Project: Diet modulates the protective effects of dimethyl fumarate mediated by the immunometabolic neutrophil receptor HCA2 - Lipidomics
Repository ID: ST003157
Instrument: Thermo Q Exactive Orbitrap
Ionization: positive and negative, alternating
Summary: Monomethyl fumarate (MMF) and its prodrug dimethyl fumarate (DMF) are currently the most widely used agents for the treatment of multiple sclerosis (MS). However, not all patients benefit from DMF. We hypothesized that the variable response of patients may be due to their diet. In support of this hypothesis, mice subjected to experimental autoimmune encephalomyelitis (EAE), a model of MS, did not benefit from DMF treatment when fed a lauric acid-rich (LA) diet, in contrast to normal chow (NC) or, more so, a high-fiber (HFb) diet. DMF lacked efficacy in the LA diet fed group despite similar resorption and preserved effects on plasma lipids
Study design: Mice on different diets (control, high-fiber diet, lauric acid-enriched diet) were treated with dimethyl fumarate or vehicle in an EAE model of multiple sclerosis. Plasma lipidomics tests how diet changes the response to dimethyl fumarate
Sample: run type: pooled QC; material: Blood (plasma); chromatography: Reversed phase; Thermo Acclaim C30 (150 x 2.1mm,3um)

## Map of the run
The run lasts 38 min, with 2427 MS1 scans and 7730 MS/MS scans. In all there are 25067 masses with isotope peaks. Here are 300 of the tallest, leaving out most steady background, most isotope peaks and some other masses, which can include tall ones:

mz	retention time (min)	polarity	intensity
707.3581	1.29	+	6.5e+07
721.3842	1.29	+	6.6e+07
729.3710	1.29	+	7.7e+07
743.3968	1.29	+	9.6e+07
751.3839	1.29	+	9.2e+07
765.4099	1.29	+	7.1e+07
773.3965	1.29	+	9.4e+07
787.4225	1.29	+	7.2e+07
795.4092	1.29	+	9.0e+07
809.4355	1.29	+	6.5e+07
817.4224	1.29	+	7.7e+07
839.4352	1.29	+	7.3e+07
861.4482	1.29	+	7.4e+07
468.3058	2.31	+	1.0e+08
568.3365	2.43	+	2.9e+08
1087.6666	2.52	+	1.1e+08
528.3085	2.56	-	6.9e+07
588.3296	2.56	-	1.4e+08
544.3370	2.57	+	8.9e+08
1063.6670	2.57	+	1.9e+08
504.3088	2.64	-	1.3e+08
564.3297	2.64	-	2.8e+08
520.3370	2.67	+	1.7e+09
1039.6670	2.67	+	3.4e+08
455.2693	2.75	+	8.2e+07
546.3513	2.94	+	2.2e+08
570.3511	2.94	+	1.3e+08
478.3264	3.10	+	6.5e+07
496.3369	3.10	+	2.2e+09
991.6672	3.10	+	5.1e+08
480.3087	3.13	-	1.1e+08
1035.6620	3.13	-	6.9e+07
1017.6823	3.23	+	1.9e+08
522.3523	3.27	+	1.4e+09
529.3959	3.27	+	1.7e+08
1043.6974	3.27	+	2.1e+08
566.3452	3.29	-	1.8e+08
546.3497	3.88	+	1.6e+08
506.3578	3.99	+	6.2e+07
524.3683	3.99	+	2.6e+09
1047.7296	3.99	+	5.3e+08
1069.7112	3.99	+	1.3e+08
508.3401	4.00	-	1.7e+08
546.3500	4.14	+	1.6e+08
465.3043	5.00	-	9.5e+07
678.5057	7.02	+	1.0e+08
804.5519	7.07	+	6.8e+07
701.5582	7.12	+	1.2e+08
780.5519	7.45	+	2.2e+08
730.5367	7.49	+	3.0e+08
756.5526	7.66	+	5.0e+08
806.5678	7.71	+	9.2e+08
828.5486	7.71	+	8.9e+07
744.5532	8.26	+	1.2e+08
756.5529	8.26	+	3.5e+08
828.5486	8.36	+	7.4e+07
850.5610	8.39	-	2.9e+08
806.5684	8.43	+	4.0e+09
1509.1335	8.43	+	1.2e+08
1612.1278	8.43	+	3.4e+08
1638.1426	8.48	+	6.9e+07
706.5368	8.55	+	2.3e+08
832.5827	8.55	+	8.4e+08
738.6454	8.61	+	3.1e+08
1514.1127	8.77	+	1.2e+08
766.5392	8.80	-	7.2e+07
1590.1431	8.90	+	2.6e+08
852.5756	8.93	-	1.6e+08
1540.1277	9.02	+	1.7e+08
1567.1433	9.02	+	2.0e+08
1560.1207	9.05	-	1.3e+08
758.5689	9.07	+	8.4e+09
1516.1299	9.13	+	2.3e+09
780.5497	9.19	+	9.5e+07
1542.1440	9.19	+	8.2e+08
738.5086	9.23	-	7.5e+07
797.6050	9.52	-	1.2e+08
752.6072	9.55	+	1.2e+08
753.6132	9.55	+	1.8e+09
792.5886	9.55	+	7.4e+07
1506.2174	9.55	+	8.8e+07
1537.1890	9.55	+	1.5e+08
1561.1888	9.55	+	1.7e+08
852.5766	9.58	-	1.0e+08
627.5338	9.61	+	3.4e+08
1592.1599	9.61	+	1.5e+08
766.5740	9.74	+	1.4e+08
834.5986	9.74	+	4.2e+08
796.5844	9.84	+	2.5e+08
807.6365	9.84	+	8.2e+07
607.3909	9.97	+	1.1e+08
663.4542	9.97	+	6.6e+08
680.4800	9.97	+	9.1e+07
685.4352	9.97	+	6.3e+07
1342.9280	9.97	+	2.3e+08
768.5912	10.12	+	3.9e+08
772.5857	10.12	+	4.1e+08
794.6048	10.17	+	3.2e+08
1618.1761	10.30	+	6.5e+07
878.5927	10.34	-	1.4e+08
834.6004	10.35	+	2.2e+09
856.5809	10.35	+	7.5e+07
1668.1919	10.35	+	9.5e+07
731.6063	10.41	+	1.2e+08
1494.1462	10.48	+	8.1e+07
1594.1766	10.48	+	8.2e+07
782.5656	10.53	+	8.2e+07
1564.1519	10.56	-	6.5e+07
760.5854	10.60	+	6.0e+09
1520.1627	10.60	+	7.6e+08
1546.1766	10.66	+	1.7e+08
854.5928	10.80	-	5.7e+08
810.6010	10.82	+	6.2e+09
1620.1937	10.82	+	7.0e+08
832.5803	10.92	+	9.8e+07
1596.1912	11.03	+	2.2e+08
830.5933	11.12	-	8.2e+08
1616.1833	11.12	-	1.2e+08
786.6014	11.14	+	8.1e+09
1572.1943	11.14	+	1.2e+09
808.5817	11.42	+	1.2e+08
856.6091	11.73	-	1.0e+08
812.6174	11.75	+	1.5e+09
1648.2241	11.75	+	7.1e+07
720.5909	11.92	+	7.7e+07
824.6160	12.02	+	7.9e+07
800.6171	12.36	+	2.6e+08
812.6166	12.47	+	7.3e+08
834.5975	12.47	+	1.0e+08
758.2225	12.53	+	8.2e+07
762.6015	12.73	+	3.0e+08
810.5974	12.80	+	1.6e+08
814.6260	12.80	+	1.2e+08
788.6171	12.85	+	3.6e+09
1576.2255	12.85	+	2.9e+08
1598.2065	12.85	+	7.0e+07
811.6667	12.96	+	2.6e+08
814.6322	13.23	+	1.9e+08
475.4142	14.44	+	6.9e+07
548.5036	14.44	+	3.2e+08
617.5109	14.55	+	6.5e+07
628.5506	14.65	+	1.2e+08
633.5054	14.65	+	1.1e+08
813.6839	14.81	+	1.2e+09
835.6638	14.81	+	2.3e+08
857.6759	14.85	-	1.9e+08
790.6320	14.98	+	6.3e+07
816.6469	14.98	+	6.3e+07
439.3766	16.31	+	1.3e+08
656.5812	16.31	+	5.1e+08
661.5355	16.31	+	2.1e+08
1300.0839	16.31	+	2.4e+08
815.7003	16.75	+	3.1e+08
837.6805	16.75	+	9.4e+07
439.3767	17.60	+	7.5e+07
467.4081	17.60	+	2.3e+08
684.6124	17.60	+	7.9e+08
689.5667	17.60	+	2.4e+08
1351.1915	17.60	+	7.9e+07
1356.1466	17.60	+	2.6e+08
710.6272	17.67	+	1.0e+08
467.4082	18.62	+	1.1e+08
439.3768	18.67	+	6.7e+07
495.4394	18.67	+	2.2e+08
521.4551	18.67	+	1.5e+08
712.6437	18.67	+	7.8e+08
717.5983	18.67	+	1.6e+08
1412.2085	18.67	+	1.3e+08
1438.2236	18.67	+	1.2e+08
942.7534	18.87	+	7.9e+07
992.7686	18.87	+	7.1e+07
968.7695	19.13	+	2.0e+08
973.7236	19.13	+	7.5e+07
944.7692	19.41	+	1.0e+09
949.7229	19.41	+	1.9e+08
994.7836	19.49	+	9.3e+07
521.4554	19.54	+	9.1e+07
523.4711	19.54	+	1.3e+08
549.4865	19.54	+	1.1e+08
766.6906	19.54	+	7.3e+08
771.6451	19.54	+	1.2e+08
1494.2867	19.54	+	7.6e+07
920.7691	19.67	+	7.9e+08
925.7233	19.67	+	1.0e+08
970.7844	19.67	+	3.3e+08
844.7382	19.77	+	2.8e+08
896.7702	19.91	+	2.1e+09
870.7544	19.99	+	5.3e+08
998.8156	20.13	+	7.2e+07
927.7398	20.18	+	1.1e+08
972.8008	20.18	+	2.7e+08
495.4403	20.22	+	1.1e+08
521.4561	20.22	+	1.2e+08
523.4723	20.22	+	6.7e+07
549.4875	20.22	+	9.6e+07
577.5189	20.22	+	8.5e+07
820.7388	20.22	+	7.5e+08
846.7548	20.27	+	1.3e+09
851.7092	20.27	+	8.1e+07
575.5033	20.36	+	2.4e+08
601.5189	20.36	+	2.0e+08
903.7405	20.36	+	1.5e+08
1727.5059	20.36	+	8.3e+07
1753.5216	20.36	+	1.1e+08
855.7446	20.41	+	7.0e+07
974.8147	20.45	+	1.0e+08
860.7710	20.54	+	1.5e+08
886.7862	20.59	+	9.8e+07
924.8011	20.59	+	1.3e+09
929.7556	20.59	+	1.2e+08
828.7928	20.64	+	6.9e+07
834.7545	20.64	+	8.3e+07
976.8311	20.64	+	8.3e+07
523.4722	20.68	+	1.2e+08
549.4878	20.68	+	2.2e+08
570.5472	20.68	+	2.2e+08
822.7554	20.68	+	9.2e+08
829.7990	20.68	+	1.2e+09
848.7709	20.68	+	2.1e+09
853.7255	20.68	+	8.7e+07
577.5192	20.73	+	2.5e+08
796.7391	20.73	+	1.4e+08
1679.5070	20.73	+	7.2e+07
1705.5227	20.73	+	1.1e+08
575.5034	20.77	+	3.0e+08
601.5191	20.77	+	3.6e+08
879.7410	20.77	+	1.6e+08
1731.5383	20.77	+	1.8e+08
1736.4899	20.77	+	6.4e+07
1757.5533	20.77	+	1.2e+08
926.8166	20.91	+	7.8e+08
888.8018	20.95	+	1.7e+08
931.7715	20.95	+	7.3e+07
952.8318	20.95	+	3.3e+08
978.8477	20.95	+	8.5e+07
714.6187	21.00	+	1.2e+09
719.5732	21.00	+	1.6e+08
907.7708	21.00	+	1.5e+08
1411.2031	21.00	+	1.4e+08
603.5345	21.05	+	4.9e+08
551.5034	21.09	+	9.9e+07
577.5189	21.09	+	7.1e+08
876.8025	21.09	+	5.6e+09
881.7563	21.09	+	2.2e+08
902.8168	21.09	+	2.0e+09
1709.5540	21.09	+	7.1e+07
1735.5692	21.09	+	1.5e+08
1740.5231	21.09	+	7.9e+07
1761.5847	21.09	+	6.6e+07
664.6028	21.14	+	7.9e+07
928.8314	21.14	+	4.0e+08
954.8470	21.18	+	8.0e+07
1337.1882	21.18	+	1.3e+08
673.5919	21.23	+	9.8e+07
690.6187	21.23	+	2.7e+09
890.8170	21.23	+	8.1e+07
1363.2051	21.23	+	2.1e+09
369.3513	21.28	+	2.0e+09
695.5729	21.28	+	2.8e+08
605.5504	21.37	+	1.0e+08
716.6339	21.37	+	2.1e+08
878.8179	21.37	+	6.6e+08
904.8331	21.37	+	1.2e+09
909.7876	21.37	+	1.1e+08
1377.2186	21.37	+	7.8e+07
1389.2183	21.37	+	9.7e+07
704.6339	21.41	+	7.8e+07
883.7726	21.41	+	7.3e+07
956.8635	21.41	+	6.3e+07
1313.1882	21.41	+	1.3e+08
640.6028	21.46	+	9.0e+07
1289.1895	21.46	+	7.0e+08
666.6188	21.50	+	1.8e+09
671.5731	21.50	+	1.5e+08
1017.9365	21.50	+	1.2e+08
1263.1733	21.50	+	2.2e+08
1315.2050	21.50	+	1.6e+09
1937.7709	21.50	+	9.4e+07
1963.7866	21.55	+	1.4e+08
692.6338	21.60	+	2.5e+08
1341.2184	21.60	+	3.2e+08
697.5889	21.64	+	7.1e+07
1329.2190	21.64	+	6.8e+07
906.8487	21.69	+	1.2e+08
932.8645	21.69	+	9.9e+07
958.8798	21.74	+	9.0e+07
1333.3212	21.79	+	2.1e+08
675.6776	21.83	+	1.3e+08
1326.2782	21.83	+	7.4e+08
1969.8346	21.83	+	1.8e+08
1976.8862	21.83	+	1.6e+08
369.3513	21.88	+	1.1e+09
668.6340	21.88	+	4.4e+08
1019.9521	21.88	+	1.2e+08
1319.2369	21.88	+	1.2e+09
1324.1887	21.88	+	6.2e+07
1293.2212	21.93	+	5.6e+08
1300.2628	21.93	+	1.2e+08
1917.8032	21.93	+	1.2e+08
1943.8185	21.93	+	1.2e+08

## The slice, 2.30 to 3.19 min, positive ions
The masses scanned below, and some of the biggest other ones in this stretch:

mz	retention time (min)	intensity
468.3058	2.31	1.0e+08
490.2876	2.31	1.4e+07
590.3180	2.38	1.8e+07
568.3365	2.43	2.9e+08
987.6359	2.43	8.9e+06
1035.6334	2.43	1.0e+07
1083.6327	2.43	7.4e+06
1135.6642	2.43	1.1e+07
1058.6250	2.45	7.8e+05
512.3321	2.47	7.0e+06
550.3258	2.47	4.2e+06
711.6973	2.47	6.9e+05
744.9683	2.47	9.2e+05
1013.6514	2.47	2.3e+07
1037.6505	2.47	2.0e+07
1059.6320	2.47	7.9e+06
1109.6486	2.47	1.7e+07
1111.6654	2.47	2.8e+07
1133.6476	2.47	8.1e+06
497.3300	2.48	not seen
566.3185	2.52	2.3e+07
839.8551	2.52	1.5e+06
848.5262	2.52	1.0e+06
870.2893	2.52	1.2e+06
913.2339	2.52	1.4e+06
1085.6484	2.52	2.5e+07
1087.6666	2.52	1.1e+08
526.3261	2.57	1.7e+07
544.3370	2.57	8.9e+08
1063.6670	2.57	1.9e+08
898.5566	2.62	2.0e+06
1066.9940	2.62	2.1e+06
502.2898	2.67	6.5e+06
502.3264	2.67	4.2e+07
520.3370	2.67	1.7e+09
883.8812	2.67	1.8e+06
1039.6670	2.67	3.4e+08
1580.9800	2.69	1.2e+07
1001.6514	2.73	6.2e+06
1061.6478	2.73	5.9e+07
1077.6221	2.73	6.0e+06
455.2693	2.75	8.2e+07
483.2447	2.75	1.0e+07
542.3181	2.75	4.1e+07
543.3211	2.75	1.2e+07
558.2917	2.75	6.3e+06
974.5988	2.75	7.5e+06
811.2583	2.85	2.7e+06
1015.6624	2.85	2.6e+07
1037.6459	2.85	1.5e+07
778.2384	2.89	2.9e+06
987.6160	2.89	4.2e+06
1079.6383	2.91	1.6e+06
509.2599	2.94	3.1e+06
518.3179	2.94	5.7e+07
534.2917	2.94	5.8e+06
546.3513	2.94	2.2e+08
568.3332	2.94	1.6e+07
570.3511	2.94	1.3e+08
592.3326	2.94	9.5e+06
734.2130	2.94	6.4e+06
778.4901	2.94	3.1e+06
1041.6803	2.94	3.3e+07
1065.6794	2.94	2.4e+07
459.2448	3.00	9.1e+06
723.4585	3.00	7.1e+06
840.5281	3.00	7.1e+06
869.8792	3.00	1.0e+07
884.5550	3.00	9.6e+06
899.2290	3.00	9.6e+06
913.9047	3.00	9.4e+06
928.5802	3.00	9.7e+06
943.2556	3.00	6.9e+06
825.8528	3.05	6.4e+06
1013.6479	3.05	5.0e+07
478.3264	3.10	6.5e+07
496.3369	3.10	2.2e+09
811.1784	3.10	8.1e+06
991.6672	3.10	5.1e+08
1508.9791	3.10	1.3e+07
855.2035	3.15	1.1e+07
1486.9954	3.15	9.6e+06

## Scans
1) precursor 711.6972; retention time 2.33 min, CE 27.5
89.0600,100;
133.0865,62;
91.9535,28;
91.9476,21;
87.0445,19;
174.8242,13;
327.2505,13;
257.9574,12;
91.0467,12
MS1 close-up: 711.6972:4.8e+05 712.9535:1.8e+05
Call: Low-mass fragments fit 89.0600 C4H9O2+, 87.0445 C4H7O2+. Often a marker: 89.0600 (polyethylene glycol unit); isomers are possible.

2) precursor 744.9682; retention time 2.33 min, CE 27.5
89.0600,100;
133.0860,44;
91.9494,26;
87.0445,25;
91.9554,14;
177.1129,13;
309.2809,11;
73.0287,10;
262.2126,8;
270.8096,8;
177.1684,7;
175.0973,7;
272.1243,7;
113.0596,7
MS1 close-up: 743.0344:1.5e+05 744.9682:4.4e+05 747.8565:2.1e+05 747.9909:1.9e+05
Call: Low-mass fragments fit 89.0600 C4H9O2+, 87.0445 C4H7O2+, 73.0287 C3H5O2+. Often a marker: 89.0600 (polyethylene glycol unit); isomers are possible.

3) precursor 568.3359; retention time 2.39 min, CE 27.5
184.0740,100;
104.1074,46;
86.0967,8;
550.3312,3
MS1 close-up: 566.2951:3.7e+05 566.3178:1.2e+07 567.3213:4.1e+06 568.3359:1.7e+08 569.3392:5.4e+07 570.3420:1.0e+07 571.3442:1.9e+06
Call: LPC 22:6, C30H50NO7P, [M+H]+ (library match). (lysophosphatidylcholine).
Annotated peaks: m/z 86.0967 C5H12N+; m/z 104.1074 C5H14NO+; m/z 184.0740 C5H15NO4P+; m/z 550.3312 C30H49NO6P+ (loss of H2O)

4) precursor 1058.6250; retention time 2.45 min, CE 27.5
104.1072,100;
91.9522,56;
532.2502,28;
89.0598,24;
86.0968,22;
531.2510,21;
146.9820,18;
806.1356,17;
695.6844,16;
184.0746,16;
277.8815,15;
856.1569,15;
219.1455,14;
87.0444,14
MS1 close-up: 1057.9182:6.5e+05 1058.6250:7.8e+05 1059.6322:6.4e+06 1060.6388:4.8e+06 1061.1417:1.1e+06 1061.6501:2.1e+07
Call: Low-mass fragments fit 104.1072 C5H14NO+, 89.0598 C4H9O2+, 87.0444 C4H7O2+, 86.0968 C5H12N+. Often a marker: 104.1072 (choline), 89.0598 (polyethylene glycol unit); isomers are possible.

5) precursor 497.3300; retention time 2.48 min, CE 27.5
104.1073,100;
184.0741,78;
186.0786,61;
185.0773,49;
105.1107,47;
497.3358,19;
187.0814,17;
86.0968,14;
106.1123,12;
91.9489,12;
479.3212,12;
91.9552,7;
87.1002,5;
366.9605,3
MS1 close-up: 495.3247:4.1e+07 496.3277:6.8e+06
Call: Precursor loses H2O to 479.3212. Low-mass fragments fit 104.1073 C5H14NO+, 86.0968 C5H12N+. Often a marker: 104.1073 (choline); isomers are possible.

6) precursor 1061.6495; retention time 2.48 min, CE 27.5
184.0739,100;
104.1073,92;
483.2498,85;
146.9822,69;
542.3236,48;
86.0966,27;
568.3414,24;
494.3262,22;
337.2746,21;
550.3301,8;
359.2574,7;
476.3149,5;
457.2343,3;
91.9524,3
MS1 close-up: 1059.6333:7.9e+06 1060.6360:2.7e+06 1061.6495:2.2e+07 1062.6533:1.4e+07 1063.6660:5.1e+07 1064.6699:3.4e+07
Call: Best ion formula, uncertain: C52H100N2NaO14P2+. Estimated probability 0.57.
Annotated peaks: m/z 86.0966 C5H12N+; m/z 104.1073 C5H14NO+; m/z 146.9822 C2H5NaO4P+

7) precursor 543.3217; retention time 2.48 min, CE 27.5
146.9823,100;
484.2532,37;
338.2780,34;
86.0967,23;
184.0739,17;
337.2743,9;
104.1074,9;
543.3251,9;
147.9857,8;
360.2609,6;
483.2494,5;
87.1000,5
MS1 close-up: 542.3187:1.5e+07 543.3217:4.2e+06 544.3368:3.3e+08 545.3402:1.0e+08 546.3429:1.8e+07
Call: A weak lead: LPC 18:2, C26H50NO7P, [M+Na]+. The selected precursor is its M+1 isotope peak. Estimated probability 0.65.

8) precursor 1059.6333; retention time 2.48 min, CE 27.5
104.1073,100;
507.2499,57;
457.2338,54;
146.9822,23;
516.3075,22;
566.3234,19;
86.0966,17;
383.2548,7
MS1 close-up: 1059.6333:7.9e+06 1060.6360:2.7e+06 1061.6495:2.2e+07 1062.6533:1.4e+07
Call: Low-mass fragments fit 104.1073 C5H14NO+, 86.0966 C5H12N+. Often a marker: 104.1073 (choline), 86.0966 (leucine or isoleucine immonium); isomers are possible.

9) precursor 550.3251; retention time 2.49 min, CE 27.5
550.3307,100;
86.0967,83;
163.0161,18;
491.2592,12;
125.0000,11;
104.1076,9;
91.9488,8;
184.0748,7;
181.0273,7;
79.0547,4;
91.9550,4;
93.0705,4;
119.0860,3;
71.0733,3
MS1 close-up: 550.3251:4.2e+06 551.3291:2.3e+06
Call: Elutes with scan 3, and together they fit one molecule, C30H50NO7P, as [M+H]+ there and [M+H-H2O]+ here. So this ion is probably C30H49NO6P+.
Annotated peaks: m/z 79.0547 C6H7+; m/z 86.0967 C5H12N+; m/z 93.0705 C7H9+; m/z 104.1076 C5H14NO+; m/z 125.0000 C2H6O4P+; m/z 163.0161 C5H8O4P+; m/z 181.0273 C5H10O5P+; m/z 491.2592 C27H40O6P+ (loss of C3H9N); m/z 550.3307 precursor
Structure candidates for C30H49NO6P [M]+, most likely first: CCC=CCC=CCC=CCC=CCC=CCC=CCCC(=O)OCC1COP(=O)(OCC[N+](C)(C)C)O1 (in silico) (0.09); none of these (0.91)

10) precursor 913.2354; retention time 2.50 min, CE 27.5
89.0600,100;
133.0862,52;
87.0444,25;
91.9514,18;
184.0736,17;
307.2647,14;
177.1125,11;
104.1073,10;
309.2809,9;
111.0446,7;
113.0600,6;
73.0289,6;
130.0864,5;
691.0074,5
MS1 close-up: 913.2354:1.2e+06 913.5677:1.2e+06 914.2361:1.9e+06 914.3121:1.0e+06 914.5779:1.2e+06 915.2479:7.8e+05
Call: Low-mass fragments fit 104.1073 C5H14NO+, 89.0600 C4H9O2+, 87.0444 C4H7O2+, 73.0289 C3H5O2+. Often a marker: 89.0600 (polyethylene glycol unit); isomers are possible. The spectrum may be mixed.

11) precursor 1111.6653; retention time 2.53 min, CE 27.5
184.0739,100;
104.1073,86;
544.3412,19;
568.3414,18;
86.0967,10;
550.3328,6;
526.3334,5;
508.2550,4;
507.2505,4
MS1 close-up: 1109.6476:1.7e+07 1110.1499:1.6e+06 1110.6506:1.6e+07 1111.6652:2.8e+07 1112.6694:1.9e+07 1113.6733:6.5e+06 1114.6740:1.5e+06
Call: Best ion formula, uncertain: C56H100N2NaO14P2+. The selected precursor is its M+2 isotope peak. Estimated probability 0.74.

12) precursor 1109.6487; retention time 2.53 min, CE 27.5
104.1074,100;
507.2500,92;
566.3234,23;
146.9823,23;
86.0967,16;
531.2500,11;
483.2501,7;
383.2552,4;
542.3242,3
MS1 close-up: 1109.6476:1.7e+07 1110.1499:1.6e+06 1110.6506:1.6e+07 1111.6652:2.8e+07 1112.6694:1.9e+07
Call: Best ion formula, uncertain: C56H100N2NaO14P2+. Estimated probability 0.88. Likely class: Glycerophospholipids.
Annotated peaks: m/z 86.0967 C5H12N+; m/z 104.1074 C5H14NO+; m/z 146.9823 C2H5NaO4P+

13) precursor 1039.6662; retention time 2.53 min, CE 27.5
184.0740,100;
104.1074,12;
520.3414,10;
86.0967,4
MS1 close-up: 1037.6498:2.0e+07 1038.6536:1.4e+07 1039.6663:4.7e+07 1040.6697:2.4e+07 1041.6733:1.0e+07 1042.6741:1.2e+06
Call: Best ion formula, uncertain: C52H101N2O14P2+. Estimated probability 0.84. Likely class: Glycerophospholipids.
Annotated peaks: m/z 104.1074 C5H14NO+; m/z 184.0740 C5H15NO4P+

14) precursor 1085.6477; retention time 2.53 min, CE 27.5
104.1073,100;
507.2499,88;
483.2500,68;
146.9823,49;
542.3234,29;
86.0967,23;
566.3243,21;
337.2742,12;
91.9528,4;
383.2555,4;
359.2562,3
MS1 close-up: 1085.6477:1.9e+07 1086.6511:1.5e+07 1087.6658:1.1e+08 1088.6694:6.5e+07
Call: Low-mass fragments fit 104.1073 C5H14NO+, 86.0967 C5H12N+. Often a marker: 104.1073 (choline); isomers are possible.

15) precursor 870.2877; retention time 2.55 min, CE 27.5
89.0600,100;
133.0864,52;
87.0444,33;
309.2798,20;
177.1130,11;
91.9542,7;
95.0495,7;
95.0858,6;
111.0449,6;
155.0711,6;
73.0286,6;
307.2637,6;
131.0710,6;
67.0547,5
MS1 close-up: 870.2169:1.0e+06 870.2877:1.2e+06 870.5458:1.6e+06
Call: Low-mass fragments fit 95.0858 C7H11+, 89.0600 C4H9O2+, 87.0444 C4H7O2+, 73.0286 C3H5O2+, 67.0547 C5H7+. Often a marker: 89.0600 (polyethylene glycol unit); isomers are possible. The spectrum may be mixed.

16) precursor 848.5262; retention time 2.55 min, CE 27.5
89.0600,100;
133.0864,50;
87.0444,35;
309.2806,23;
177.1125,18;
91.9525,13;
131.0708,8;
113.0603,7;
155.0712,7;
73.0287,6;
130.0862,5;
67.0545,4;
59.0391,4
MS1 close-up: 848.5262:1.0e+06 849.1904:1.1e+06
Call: Low-mass fragments fit 89.0600 C4H9O2+, 87.0444 C4H7O2+, 73.0287 C3H5O2+. Often a marker: 89.0600 (polyethylene glycol unit); isomers are possible.

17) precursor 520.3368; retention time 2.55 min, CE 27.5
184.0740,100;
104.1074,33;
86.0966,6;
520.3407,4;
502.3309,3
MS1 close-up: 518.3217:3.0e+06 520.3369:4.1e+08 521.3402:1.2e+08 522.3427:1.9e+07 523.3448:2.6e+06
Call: LPC 18:2, C26H50NO7P, [M+H]+; lysophosphatidylcholine by its class-specific fragments.
Annotated peaks: m/z 86.0966 C5H12N+; m/z 104.1074 C5H14NO+; m/z 184.0740 C5H15NO4P+; m/z 520.3407 precursor

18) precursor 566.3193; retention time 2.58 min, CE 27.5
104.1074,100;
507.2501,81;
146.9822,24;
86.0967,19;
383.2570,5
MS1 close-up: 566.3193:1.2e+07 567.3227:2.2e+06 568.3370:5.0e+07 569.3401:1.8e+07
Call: A weak lead: LPC 20:4, C28H50NO7P, [M+Na]+. Estimated probability 0.54.
Annotated peaks: m/z 86.0967 C5H12N+; m/z 104.1074 C5H14NO+; m/z 146.9822 C2H5NaO4P+; m/z 507.2501 C25H41NaO7P+ (loss of C3H9N)

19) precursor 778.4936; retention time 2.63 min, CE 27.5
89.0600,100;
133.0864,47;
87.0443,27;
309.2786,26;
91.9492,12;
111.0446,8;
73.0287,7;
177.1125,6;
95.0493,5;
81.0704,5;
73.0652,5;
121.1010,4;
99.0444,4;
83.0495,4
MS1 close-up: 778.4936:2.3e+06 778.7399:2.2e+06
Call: Low-mass fragments fit 89.0600 C4H9O2+, 87.0443 C4H7O2+, 81.0704 C6H9+, 73.0287 C3H5O2+. Often a marker: 89.0600 (polyethylene glycol unit); isomers are possible.

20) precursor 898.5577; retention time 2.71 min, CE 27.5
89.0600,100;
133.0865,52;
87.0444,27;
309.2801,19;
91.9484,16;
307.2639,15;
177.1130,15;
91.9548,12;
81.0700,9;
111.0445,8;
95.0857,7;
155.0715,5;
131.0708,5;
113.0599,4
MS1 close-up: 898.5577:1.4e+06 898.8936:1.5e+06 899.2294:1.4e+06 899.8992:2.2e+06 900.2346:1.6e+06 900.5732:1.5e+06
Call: Low-mass fragments fit 95.0857 C7H11+, 89.0600 C4H9O2+, 87.0444 C4H7O2+, 81.0700 C6H9+. Often a marker: 89.0600 (polyethylene glycol unit); isomers are possible. The spectrum may be mixed.

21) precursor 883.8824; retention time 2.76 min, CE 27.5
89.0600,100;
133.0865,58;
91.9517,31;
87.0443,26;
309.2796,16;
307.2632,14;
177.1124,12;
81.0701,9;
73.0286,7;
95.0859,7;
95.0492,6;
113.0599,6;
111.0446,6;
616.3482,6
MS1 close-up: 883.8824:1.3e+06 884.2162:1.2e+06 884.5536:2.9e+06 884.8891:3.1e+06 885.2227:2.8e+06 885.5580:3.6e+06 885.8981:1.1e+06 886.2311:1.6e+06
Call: Low-mass fragments fit 95.0859 C7H11+, 89.0600 C4H9O2+, 87.0443 C4H7O2+, 81.0701 C6H9+, 73.0286 C3H5O2+. Often a marker: 89.0600 (polyethylene glycol unit); isomers are possible.

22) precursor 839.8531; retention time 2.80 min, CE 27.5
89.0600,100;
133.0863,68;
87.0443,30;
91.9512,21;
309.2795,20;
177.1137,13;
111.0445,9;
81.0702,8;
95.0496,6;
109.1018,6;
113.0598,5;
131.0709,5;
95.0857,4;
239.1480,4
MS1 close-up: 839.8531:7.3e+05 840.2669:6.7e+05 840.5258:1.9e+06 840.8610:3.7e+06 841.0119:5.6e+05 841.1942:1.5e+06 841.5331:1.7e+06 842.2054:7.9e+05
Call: Low-mass fragments fit 109.1018 C8H13+, 89.0600 C4H9O2+, 87.0443 C4H7O2+, 81.0702 C6H9+. Often a marker: 89.0600 (polyethylene glycol unit); isomers are possible.

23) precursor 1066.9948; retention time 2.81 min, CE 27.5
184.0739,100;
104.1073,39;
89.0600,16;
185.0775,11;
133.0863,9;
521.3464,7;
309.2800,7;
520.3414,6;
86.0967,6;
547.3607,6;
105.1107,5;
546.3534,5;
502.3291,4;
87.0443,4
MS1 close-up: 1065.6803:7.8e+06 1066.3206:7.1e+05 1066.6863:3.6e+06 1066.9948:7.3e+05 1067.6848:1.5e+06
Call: Low-mass fragments fit 104.1073 C5H14NO+, 89.0600 C4H9O2+, 86.0967 C5H12N+. Often a marker: 104.1073 (choline), 89.0600 (polyethylene glycol unit); isomers are possible. The spectrum may be mixed.

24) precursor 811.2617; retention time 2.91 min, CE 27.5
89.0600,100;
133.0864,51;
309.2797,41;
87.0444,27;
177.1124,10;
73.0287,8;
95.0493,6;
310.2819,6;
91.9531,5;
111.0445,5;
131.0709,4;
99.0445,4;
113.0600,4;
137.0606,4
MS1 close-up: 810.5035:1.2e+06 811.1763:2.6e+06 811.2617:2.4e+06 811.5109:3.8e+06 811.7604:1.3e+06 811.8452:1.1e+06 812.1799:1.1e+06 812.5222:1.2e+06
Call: Low-mass fragments fit 89.0600 C4H9O2+, 87.0444 C4H7O2+, 73.0287 C3H5O2+. Often a marker: 89.0600 (polyethylene glycol unit); isomers are possible. The spectrum may be mixed.

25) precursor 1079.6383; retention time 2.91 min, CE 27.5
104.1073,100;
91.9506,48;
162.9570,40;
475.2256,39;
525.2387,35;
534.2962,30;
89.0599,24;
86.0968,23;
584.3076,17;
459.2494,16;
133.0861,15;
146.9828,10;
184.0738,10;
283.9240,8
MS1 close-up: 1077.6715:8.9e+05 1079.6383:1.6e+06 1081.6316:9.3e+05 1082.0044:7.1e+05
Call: Low-mass fragments fit 104.1073 C5H14NO+, 89.0599 C4H9O2+, 86.0968 C5H12N+. Often a marker: 104.1073 (choline), 89.0599 (polyethylene glycol unit); isomers are possible.

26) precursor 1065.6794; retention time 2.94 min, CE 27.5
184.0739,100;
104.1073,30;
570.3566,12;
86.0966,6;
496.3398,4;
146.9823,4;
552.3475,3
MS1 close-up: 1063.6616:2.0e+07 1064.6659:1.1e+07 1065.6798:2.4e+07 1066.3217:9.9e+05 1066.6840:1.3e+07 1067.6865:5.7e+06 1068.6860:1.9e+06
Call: A weak lead: LPC 18:1, C26H52NO7P, [2M+Na]+. This ion alone may not settle the call. Estimated probability 0.54.
Annotated peaks: m/z 86.0966 C5H12N+; m/z 104.1073 C5H14NO+

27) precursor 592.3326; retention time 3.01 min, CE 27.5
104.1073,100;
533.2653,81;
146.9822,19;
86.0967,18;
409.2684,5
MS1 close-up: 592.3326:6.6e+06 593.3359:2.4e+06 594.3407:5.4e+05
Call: A weak lead: LPC 22:5, C30H52NO7P, [M+Na]+. Estimated probability 0.57.
Annotated peaks: m/z 86.0967 C5H12N+; m/z 104.1073 C5H14NO+; m/z 146.9822 C2H5NaO4P+; m/z 533.2653 C27H43NaO7P+ (loss of C3H9N)

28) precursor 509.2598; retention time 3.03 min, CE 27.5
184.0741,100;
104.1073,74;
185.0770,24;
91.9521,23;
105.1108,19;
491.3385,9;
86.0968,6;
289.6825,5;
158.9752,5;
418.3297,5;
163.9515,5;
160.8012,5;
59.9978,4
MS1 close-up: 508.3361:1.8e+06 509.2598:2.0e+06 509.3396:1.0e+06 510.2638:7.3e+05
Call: Low-mass fragments fit 104.1073 C5H14NO+, 86.0968 C5H12N+. Often a marker: 104.1073 (choline); isomers are possible.

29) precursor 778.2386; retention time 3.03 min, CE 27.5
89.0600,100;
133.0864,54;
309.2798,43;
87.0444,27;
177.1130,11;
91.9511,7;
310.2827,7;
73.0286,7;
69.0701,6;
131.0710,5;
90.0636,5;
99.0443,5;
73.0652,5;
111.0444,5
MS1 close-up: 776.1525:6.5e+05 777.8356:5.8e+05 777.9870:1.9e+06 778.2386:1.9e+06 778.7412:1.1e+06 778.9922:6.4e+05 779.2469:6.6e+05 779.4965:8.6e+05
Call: Low-mass fragments fit 89.0600 C4H9O2+, 87.0444 C4H7O2+, 73.0286 C3H5O2+, 69.0701 C5H9+. Often a marker: 89.0600 (polyethylene glycol unit); isomers are possible. The spectrum may be mixed.

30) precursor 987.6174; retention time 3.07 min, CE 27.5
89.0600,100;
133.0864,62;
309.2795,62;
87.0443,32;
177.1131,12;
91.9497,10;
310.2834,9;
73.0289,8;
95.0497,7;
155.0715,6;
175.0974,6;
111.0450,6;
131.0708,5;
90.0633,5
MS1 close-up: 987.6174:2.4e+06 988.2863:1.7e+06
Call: Low-mass fragments fit 155.0715 C8H11O3+, 89.0600 C4H9O2+, 87.0443 C4H7O2+, 73.0289 C3H5O2+. Often a marker: 89.0600 (polyethylene glycol unit); isomers are possible.

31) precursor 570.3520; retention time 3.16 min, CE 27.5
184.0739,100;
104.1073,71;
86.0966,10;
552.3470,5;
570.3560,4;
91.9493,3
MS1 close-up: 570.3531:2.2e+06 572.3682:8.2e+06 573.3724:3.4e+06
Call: Elutes with scan 27, and the two masses fit one molecule, C30H52NO7P, as [M+Na]+ there and [M+H]+ here. lysophosphatidylcholine; LPC 22:5; C30H52NO7P; [M+H]+.
Annotated peaks: m/z 86.0966 C5H12N+; m/z 104.1073 C5H14NO+; m/z 184.0739 C5H15NO4P+; m/z 552.3470 C30H51NO6P+ (loss of H2O); m/z 570.3560 precursor

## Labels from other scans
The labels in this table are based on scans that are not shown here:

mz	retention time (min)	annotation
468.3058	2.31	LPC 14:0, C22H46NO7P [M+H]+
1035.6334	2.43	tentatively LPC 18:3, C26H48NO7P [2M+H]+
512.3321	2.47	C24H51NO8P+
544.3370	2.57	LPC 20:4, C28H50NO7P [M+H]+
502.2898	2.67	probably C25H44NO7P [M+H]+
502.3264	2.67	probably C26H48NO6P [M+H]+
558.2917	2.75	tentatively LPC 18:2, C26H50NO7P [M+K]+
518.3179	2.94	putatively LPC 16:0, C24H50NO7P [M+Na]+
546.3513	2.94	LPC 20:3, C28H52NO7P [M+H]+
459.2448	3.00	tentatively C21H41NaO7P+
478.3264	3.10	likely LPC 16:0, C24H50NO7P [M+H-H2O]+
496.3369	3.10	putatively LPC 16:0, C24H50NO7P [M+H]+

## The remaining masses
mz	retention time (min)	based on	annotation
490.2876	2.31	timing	probably [M+Na]+ of the molecule that gives 468.3058 (LPC 14:0)
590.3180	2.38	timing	probably [M+Na]+ of the molecule that gives 568.3365 (putatively LPC 22:6)
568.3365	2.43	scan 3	putatively LPC 22:6, C30H50NO7P [M+H]+
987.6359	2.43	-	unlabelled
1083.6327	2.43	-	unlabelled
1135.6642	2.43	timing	probably [2M+H]+ of the molecule that gives 568.3365 (putatively LPC 22:6)
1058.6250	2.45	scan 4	unlabelled
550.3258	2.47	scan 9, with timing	probably [M+H-H2O]+ of the molecule that gives 568.3365 (putatively LPC 22:6)
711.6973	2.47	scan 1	unlabelled
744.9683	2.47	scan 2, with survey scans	probably an isotope peak of 744.4659
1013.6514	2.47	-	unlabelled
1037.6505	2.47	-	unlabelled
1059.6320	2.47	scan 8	unlabelled
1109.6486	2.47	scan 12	tentatively C56H100N2NaO14P2+
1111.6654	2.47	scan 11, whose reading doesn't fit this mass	unlabelled
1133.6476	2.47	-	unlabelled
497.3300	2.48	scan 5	unlabelled
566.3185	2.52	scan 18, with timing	probably [M+Na]+ of the molecule that gives 544.3370 (LPC 20:4)
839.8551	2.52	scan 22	unlabelled
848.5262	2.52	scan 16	unlabelled
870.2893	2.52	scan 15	unlabelled
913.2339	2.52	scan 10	unlabelled
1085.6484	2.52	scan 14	unlabelled
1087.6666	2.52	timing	probably [2M+H]+ of the molecule that gives 544.3370 (LPC 20:4)
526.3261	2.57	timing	probably [M+H-H2O]+ of the molecule that gives 544.3370 (LPC 20:4)
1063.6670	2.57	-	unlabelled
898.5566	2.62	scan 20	unlabelled
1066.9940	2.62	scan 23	unlabelled
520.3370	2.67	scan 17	LPC 18:2, C26H50NO7P [M+H]+
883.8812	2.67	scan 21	unlabelled
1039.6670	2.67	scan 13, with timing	probably [2M+H]+ of the molecule that gives 520.3370 (LPC 18:2)
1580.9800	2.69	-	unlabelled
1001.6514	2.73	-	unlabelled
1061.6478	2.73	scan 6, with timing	probably [2M+Na]+ of the molecule that gives 520.3370 (LPC 18:2)
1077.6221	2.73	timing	probably [2M+K]+ of the molecule that gives 558.2917 (tentatively LPC 18:2)
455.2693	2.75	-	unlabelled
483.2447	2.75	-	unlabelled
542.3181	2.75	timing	probably [M+Na]+ of the molecule that gives 558.2917 (tentatively LPC 18:2)
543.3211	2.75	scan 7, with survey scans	probably an isotope peak of 542.3181
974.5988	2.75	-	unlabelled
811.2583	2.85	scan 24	unlabelled
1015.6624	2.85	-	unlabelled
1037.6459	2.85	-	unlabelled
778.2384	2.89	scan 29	unlabelled
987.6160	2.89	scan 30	unlabelled
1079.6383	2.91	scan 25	unlabelled
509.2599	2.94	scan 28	unlabelled
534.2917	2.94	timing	probably [M+K]+ of the molecule that gives 518.3179 (putatively LPC 16:0)
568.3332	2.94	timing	probably [M+Na]+ of the molecule that gives 546.3513 (LPC 20:3)
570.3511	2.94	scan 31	LPC 22:5, C30H52NO7P [M+H]+
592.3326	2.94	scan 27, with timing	probably [M+Na]+ of the molecule that gives 570.3511 (LPC 22:5)
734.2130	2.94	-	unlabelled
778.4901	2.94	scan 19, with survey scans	probably an isotope peak of 777.9871
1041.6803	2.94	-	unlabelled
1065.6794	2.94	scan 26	tentatively LPC 18:1, C26H52NO7P [2M+Na]+
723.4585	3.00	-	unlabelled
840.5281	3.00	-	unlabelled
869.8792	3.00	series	likely a PEG-type polymer or detergent, one of a series with steps of C2H4O
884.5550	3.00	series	likely a PEG-type polymer or detergent, one of a series with steps of C2H4O
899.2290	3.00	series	likely a PEG-type polymer or detergent, one of a series with steps of C2H4O
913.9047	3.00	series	likely a PEG-type polymer or detergent, one of a series with steps of C2H4O
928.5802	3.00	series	likely a PEG-type polymer or detergent, one of a series with steps of C2H4O
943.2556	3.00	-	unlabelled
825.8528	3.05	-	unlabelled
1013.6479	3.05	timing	probably [2M+Na]+ of the molecule that gives 496.3369 (putatively LPC 16:0)
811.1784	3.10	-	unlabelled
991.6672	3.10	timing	probably [2M+H]+ of the molecule that gives 496.3369 (putatively LPC 16:0)
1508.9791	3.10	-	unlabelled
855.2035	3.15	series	likely a PEG-type polymer or detergent, one of a series with steps of C2H4O
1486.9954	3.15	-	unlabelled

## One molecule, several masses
- At 2.31 min, 2 masses probably come from one molecule, LPC 14:0 (C22H46NO7P): 468.3058 [M+H]+ and 490.2876 [M+Na]+.
- At 2.43 min, 4 masses probably come from one molecule, putatively LPC 22:6 (C30H50NO7P): 568.3365 [M+H]+, 590.3180 [M+Na]+, 550.3258 [M+H-H2O]+ and 1135.6642 [2M+H]+.
- At 2.57 min, 4 masses probably come from one molecule, LPC 20:4 (C28H50NO7P): 544.3370 [M+H]+, 566.3185 [M+Na]+, 526.3261 [M+H-H2O]+ and 1087.6666 [2M+H]+.
- At 2.67 min, 3 masses probably come from one molecule, LPC 18:2 (C26H50NO7P): 520.3370 [M+H]+, 1039.6670 [2M+H]+ and 1061.6478 [2M+Na]+.
- At 2.75 min, 3 masses probably come from one molecule, tentatively LPC 18:2 (C26H50NO7P): 558.2917 [M+K]+, 542.3181 [M+Na]+ and 1077.6221 [2M+K]+.
- At 2.94 min, 2 masses probably come from one molecule, LPC 22:5 (C30H52NO7P): 570.3511 [M+H]+ and 592.3326 [M+Na]+.
- At 2.94 min, 2 masses probably come from one molecule, LPC 20:3 (C28H52NO7P): 546.3513 [M+H]+ and 568.3332 [M+Na]+.
- At 2.94 min, 2 masses probably come from one molecule, putatively LPC 16:0 (C24H50NO7P): 518.3179 [M+Na]+ and 534.2917 [M+K]+.
- At 3.10 min, 3 masses probably come from one molecule, putatively LPC 16:0 (C24H50NO7P): 496.3369 [M+H]+, 991.6672 [2M+H]+ and 1013.6479 [2M+Na]+.